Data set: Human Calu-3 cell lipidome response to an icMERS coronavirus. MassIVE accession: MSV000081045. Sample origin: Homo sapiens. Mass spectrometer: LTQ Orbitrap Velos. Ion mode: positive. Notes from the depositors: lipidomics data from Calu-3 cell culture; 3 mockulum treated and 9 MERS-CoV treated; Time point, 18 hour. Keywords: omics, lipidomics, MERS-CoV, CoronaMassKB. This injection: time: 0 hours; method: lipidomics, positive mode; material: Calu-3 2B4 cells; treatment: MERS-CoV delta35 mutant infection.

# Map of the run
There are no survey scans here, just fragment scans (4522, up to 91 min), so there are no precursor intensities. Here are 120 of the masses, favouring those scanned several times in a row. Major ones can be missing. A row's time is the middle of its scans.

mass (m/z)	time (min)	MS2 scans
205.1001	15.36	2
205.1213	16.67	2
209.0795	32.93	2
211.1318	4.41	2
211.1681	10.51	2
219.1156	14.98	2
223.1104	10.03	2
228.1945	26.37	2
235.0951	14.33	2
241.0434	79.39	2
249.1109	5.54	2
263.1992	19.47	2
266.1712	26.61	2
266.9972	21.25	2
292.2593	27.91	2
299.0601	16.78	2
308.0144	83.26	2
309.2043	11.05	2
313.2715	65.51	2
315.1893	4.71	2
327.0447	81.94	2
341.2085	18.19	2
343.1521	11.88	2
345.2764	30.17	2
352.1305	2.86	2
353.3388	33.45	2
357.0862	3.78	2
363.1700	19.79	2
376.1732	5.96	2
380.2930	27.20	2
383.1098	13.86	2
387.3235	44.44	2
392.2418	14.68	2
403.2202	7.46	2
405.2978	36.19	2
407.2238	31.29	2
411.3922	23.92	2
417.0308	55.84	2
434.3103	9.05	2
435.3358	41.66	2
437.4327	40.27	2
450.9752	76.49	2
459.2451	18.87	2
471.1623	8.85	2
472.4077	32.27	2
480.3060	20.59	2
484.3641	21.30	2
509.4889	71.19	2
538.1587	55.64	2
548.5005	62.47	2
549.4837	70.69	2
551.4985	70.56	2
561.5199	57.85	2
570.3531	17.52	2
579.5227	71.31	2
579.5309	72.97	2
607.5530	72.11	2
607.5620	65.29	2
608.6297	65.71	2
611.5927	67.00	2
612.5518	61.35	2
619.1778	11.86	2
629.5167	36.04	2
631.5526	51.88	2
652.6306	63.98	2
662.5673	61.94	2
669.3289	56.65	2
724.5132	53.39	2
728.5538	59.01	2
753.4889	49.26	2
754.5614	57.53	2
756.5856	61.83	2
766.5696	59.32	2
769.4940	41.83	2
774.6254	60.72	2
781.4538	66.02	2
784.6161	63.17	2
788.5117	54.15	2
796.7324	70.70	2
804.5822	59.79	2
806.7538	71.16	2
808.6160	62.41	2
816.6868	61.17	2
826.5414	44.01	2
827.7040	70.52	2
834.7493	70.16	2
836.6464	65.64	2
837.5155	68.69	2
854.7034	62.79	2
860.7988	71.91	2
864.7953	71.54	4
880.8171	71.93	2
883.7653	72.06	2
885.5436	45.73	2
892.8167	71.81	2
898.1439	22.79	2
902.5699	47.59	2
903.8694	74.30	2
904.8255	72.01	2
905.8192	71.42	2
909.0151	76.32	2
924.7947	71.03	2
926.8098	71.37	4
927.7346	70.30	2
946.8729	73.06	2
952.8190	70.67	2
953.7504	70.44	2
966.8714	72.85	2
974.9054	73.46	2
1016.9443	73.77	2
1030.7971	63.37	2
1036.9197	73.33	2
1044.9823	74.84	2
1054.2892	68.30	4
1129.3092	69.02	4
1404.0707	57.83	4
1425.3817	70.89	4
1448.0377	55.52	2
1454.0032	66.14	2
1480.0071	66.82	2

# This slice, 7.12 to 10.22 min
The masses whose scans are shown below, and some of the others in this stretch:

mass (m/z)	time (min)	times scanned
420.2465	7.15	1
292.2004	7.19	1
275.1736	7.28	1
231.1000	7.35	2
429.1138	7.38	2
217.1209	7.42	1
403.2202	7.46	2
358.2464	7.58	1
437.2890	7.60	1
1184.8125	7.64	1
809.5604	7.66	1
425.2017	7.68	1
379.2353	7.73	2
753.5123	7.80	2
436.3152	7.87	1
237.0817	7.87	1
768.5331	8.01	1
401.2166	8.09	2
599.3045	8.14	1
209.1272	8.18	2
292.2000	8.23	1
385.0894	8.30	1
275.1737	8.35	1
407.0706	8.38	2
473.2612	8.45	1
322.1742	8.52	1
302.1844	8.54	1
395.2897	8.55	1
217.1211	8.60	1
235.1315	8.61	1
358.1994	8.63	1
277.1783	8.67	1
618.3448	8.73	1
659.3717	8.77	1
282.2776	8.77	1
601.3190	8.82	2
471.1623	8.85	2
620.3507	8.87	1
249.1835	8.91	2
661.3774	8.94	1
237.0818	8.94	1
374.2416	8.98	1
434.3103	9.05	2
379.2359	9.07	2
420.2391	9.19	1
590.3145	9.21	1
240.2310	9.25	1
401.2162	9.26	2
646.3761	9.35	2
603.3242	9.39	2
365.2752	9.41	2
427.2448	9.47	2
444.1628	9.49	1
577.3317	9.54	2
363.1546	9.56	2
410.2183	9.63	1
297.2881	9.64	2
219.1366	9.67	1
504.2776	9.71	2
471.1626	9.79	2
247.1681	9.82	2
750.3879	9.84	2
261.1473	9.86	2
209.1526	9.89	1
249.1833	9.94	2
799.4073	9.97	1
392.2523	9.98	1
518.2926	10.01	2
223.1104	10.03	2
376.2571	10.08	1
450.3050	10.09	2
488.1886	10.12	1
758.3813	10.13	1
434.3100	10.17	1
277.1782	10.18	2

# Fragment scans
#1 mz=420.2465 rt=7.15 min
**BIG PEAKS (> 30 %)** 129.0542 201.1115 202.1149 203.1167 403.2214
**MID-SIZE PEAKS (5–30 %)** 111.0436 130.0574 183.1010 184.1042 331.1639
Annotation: Neutral losses: NH3 to 403.2214. Small ions: 129.0542 C6H9O3+, 111.0436 C6H7O2+. No confident formula. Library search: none.

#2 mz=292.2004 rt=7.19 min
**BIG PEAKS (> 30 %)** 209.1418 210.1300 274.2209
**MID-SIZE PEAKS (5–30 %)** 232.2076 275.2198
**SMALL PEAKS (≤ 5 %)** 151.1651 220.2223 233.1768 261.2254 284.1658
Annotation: Tentative composition C16H26N3O2+. A better scan would help confirm this.

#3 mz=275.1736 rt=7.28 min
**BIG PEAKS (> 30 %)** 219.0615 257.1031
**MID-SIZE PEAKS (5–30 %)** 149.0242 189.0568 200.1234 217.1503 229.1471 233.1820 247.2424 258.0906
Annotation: Tentative composition C16H23N2O2+. A better scan would help confirm this. Much of the strong signal is not assigned to this ion.

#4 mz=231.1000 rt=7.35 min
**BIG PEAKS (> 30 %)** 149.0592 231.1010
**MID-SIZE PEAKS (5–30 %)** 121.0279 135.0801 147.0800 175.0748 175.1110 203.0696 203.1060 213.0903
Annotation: The ion is C14H15O3+. Estimated probability 1.00.

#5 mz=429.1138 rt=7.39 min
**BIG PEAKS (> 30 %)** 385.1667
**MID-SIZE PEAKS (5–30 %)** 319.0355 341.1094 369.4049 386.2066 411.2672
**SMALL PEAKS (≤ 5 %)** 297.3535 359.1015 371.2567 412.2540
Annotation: Tentative composition C22H21O9+. A better scan would help confirm this. Much of the strong signal is not assigned to this ion.

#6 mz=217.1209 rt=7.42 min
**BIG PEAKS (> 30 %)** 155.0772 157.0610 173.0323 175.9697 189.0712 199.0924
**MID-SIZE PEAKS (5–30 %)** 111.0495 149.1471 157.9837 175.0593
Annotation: Tentative composition C14H17O2+. A better scan would help confirm this. Much of the strong signal is not assigned to this ion.

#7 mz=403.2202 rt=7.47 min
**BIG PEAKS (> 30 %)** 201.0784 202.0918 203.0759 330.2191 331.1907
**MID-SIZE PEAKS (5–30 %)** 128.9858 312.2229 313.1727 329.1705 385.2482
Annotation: Tentative composition C22H31N2O5+. Estimated probability 0.84.

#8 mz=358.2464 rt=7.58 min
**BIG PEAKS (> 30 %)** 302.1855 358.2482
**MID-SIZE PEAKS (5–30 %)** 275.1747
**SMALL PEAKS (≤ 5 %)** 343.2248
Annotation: Fragments: 302.1855 C17H24N3O2+, 275.1747 C16H23N2O2+. Likely formula C21H31N3O2 ([M+H]+, ion C21H32N3O2+). Estimated probability 0.97.

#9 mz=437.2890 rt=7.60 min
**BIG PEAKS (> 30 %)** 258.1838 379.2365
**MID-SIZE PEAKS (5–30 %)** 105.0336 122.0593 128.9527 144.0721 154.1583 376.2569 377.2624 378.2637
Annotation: Small ions: 154.1583 C10H20N+. Formula candidates: C26H37N4O2+, score 0.10. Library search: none.

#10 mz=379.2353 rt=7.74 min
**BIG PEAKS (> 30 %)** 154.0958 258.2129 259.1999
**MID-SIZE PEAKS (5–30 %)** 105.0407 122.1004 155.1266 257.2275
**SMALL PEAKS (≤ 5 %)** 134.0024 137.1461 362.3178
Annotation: The ion is C24H31N2O2+. A better scan would help confirm this. Much of the strong signal is not assigned to this ion.

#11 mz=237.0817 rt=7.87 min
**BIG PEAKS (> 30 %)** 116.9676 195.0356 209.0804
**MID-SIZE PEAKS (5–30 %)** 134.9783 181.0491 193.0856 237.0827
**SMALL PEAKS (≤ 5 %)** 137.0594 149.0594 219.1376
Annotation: Likely inorganic or metal-containing ion. Estimated probability 0.72.

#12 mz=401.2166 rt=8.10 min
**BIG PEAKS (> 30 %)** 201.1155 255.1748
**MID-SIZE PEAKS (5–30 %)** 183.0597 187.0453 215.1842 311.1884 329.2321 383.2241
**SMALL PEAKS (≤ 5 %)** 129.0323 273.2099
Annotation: The ion is C20H33O8+. A better scan would help confirm this.

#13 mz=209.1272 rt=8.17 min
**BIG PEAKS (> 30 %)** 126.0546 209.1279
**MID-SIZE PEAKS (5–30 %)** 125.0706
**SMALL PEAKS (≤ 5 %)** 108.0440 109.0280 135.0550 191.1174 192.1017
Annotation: The ion is C11H17N2O2+. Estimated probability 0.99.

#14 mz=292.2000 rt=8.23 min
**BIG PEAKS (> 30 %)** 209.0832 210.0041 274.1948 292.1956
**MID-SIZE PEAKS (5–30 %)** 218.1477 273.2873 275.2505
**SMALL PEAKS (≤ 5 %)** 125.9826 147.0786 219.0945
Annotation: Tentative composition C16H26N3O2+. A better scan would help confirm this. Much of the strong signal is not assigned to this ion.

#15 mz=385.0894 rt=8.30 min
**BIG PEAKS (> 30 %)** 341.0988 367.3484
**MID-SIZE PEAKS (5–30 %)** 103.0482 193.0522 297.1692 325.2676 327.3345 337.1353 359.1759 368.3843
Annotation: Tentative composition C20H17O8+. A better scan would help confirm this.

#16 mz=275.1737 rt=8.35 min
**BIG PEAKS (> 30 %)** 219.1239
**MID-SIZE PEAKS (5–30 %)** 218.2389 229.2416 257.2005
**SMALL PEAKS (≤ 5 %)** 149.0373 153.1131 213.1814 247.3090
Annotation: Tentative composition C16H23N2O2+. A better scan would help confirm this. Estimated probability 0.73.

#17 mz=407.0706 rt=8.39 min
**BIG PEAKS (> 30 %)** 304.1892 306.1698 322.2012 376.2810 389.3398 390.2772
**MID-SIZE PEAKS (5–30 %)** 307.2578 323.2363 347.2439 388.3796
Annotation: Tentative composition C20H16NaO8+. Another ion of the same compound would help confirm this. Much of the strong signal is not assigned to this ion.

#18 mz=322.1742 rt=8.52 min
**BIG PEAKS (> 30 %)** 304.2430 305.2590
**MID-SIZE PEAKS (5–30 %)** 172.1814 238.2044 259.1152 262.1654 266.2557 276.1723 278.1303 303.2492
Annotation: Tentative composition C16H24N3O4+. A better scan would help confirm this.

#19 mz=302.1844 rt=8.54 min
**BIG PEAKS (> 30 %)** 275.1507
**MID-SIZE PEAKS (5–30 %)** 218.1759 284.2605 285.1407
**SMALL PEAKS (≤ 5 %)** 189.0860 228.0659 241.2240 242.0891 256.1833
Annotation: The ion is C17H24N3O2+. A better scan would help confirm this. Much of the strong signal is not assigned to this ion.

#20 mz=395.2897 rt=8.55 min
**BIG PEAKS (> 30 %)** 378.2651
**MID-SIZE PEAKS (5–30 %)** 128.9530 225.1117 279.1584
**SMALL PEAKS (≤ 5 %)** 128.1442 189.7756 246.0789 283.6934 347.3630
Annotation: Neutral losses: NH3 to 378.2651. Tentative composition C23H35N6+. A better scan would help confirm this. Estimated probability 0.74.

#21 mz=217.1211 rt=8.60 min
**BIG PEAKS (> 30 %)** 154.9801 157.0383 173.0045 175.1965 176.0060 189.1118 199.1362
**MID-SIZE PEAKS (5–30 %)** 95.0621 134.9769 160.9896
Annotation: The ion is C14H17O2+. A better scan would help confirm this. Much of the strong signal is not assigned to this ion.

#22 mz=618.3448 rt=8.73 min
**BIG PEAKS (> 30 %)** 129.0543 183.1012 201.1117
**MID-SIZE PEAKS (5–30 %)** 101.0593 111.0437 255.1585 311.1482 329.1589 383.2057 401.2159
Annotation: Tentatively (AA-BD)3 cyclic, O=C1CCCCC(=O)OCCCCOC(=O)CCCCC(=O)OCCCCOC(=O)CCCCC(=O)OCCCCO1 (C30H48O12, [M+NH4]+). Estimated probability 0.67. Likely class: Carboxylic acids and derivatives.
Structure candidates for C30H48O12 [M+NH4]+, most likely first: (AA-BD)3 cyclic, O=C1CCCCC(=O)OCCCCOC(=O)CCCCC(=O)OCCCCOC(=O)CCCCC(=O)OCCCCO1 (67%) | something else (33%)

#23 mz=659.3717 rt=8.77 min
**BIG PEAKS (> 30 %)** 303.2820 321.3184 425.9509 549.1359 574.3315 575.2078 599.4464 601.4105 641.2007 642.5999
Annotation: The ion is C32H55N2O12+. Another ion of the same compound would help confirm this.

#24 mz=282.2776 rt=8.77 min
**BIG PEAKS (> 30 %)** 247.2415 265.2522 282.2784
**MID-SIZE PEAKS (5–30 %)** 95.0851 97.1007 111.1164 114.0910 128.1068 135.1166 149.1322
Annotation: Neutral losses: NH3 to 265.2522, H2O + NH3 to 247.2415. Fragments: 265.2522 C18H33O+, 247.2415 C18H31+, 135.1166 C10H15+, 97.1007 C7H13+. A weak lead: FA 18:1 amide, C18H35NO, [M+H]+. Estimated probability 0.61.

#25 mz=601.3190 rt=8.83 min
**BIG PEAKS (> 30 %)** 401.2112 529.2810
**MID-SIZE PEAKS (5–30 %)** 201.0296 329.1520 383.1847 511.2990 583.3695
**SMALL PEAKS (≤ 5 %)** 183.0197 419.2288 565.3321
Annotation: The ion is C30H49O12+. A better scan would help confirm this. Much of the strong signal is not assigned to this ion.

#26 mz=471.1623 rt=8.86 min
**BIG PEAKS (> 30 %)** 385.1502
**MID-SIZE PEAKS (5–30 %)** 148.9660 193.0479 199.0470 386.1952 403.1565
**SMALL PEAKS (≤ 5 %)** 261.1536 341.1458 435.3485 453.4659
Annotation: Tentative composition C25H27O9+. Another ion of the same compound would help confirm this.

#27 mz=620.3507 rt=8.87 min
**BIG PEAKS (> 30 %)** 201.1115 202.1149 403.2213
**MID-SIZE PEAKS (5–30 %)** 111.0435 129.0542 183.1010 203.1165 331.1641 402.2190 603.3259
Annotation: Neutral losses: NH3 to 603.3259. Tentative composition C30H52NO12+. What was isolated is the M+2 isotope of that ion. Estimated probability 0.65.

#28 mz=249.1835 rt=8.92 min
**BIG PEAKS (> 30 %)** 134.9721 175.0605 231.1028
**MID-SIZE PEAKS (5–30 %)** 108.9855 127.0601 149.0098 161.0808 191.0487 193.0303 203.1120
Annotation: The ion is C16H25O2+. A better scan would help confirm this. Much of the strong signal is not assigned to this ion.

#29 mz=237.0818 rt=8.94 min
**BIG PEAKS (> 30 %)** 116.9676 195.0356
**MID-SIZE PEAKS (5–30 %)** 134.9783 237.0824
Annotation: Likely inorganic or metal-containing ion. Estimated probability 0.93.

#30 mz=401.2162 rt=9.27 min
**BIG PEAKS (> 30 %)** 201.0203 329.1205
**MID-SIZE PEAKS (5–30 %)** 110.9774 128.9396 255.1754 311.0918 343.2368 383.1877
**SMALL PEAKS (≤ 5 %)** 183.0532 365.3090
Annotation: The ion is C20H33O8+. A better scan would help confirm this. Much of the strong signal is not assigned to this ion.

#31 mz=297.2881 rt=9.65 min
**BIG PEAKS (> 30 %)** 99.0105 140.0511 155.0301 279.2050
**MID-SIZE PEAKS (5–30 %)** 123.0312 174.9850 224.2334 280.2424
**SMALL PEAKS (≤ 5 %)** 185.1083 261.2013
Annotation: The ion is C18H37N2O+. A better scan would help confirm this. Much of the strong signal is not assigned to this ion.

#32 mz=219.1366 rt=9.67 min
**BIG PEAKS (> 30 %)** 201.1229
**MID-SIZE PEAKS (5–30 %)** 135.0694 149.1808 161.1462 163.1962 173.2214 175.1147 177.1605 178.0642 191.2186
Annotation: The ion is C14H19O2+. A better scan would help confirm this. Much of the strong signal is not assigned to this ion.

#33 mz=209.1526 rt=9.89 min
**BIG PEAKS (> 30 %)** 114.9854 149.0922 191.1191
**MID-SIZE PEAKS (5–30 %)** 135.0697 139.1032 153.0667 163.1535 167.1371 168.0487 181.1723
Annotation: The ion is C13H21O2+. A better scan would help confirm this. Much of the strong signal is not assigned to this ion.

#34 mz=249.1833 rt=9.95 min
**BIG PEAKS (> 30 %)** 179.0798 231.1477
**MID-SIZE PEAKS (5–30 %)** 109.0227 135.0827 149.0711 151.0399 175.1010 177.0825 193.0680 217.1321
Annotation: The ion is C16H25O2+. A better scan would help confirm this. Much of the strong signal is not assigned to this ion.

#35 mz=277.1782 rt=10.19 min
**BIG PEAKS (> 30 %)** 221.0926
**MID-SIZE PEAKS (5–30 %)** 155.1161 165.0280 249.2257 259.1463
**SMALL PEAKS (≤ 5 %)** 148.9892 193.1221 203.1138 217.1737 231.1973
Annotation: The ion is C17H25O3+. A better scan would help confirm this. Much of the strong signal is not assigned to this ion.

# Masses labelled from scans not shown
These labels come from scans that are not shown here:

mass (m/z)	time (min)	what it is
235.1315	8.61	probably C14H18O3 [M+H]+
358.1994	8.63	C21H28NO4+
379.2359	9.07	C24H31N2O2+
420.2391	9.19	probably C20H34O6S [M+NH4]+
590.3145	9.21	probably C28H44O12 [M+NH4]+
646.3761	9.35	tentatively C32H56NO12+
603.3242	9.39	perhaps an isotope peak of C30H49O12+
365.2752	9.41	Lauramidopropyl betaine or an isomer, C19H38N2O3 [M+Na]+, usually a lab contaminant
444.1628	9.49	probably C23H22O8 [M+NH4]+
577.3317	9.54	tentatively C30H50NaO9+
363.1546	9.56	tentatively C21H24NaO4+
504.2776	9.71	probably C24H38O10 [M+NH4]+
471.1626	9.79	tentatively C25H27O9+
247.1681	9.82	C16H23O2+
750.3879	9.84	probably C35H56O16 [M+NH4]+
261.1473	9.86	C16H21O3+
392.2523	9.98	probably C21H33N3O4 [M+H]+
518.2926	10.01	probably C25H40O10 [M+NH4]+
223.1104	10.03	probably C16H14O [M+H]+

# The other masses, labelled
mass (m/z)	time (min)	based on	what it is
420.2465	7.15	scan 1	unassigned
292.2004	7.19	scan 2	tentatively C16H26N3O2+
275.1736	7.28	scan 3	tentatively C16H23N2O2+ (the spectrum may be mixed)
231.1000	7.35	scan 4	C14H15O3+
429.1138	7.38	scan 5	tentatively C22H21O9+ (the spectrum may be mixed)
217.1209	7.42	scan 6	tentatively C14H17O2+ (the spectrum may be mixed)
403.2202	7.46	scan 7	tentatively C22H31N2O5+
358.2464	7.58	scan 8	probably C21H31N3O2 [M+H]+
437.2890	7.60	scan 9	unassigned
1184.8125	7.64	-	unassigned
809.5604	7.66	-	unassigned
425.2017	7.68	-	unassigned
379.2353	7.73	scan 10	probably C24H31N2O2+ (the spectrum may be mixed)
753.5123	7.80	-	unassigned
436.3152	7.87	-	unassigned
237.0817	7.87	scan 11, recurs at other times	probably an inorganic or metal-containing ion (perhaps background, or a peak's tail)
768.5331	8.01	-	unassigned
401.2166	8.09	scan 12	probably C20H33O8+
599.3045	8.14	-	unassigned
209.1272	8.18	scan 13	C11H17N2O2+
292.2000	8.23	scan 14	tentatively C16H26N3O2+ (the spectrum may be mixed)
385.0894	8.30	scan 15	tentatively C20H17O8+
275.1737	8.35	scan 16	tentatively C16H23N2O2+
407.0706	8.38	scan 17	tentatively C20H16NaO8+ (the spectrum may be mixed)
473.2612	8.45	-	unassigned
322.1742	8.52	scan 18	tentatively C16H24N3O4+
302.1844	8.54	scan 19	probably C17H24N3O2+ (the spectrum may be mixed)
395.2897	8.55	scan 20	tentatively C23H35N6+
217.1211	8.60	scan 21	probably C14H17O2+ (the spectrum may be mixed)
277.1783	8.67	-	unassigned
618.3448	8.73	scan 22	tentatively (AA-BD)3 cyclic, C30H48O12 [M+NH4]+, usually a lab contaminant
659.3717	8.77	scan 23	probably C32H55N2O12+
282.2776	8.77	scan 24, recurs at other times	tentatively FA 18:1 amide, C18H35NO [M+H]+, usually a lab contaminant (perhaps background, or a peak's tail)
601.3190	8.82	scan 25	probably C30H49O12+ (the spectrum may be mixed)
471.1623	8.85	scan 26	tentatively C25H27O9+
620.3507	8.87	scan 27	perhaps an isotope peak of C30H52NO12+
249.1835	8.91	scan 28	probably C16H25O2+ (the spectrum may be mixed)
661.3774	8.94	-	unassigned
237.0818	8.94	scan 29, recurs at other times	probably an inorganic or metal-containing ion (perhaps background, or a peak's tail)
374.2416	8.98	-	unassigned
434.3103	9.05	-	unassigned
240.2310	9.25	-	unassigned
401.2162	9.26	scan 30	probably C20H33O8+ (the spectrum may be mixed)
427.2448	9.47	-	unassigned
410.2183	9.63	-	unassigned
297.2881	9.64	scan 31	probably C18H37N2O+ (the spectrum may be mixed)
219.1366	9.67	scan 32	probably C14H19O2+ (the spectrum may be mixed)
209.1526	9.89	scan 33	probably C13H21O2+ (the spectrum may be mixed)
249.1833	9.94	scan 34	probably C16H25O2+ (the spectrum may be mixed)
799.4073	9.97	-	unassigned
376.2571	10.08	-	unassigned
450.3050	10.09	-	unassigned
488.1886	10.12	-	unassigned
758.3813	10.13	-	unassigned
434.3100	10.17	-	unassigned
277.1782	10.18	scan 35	probably C17H25O3+ (the spectrum may be mixed)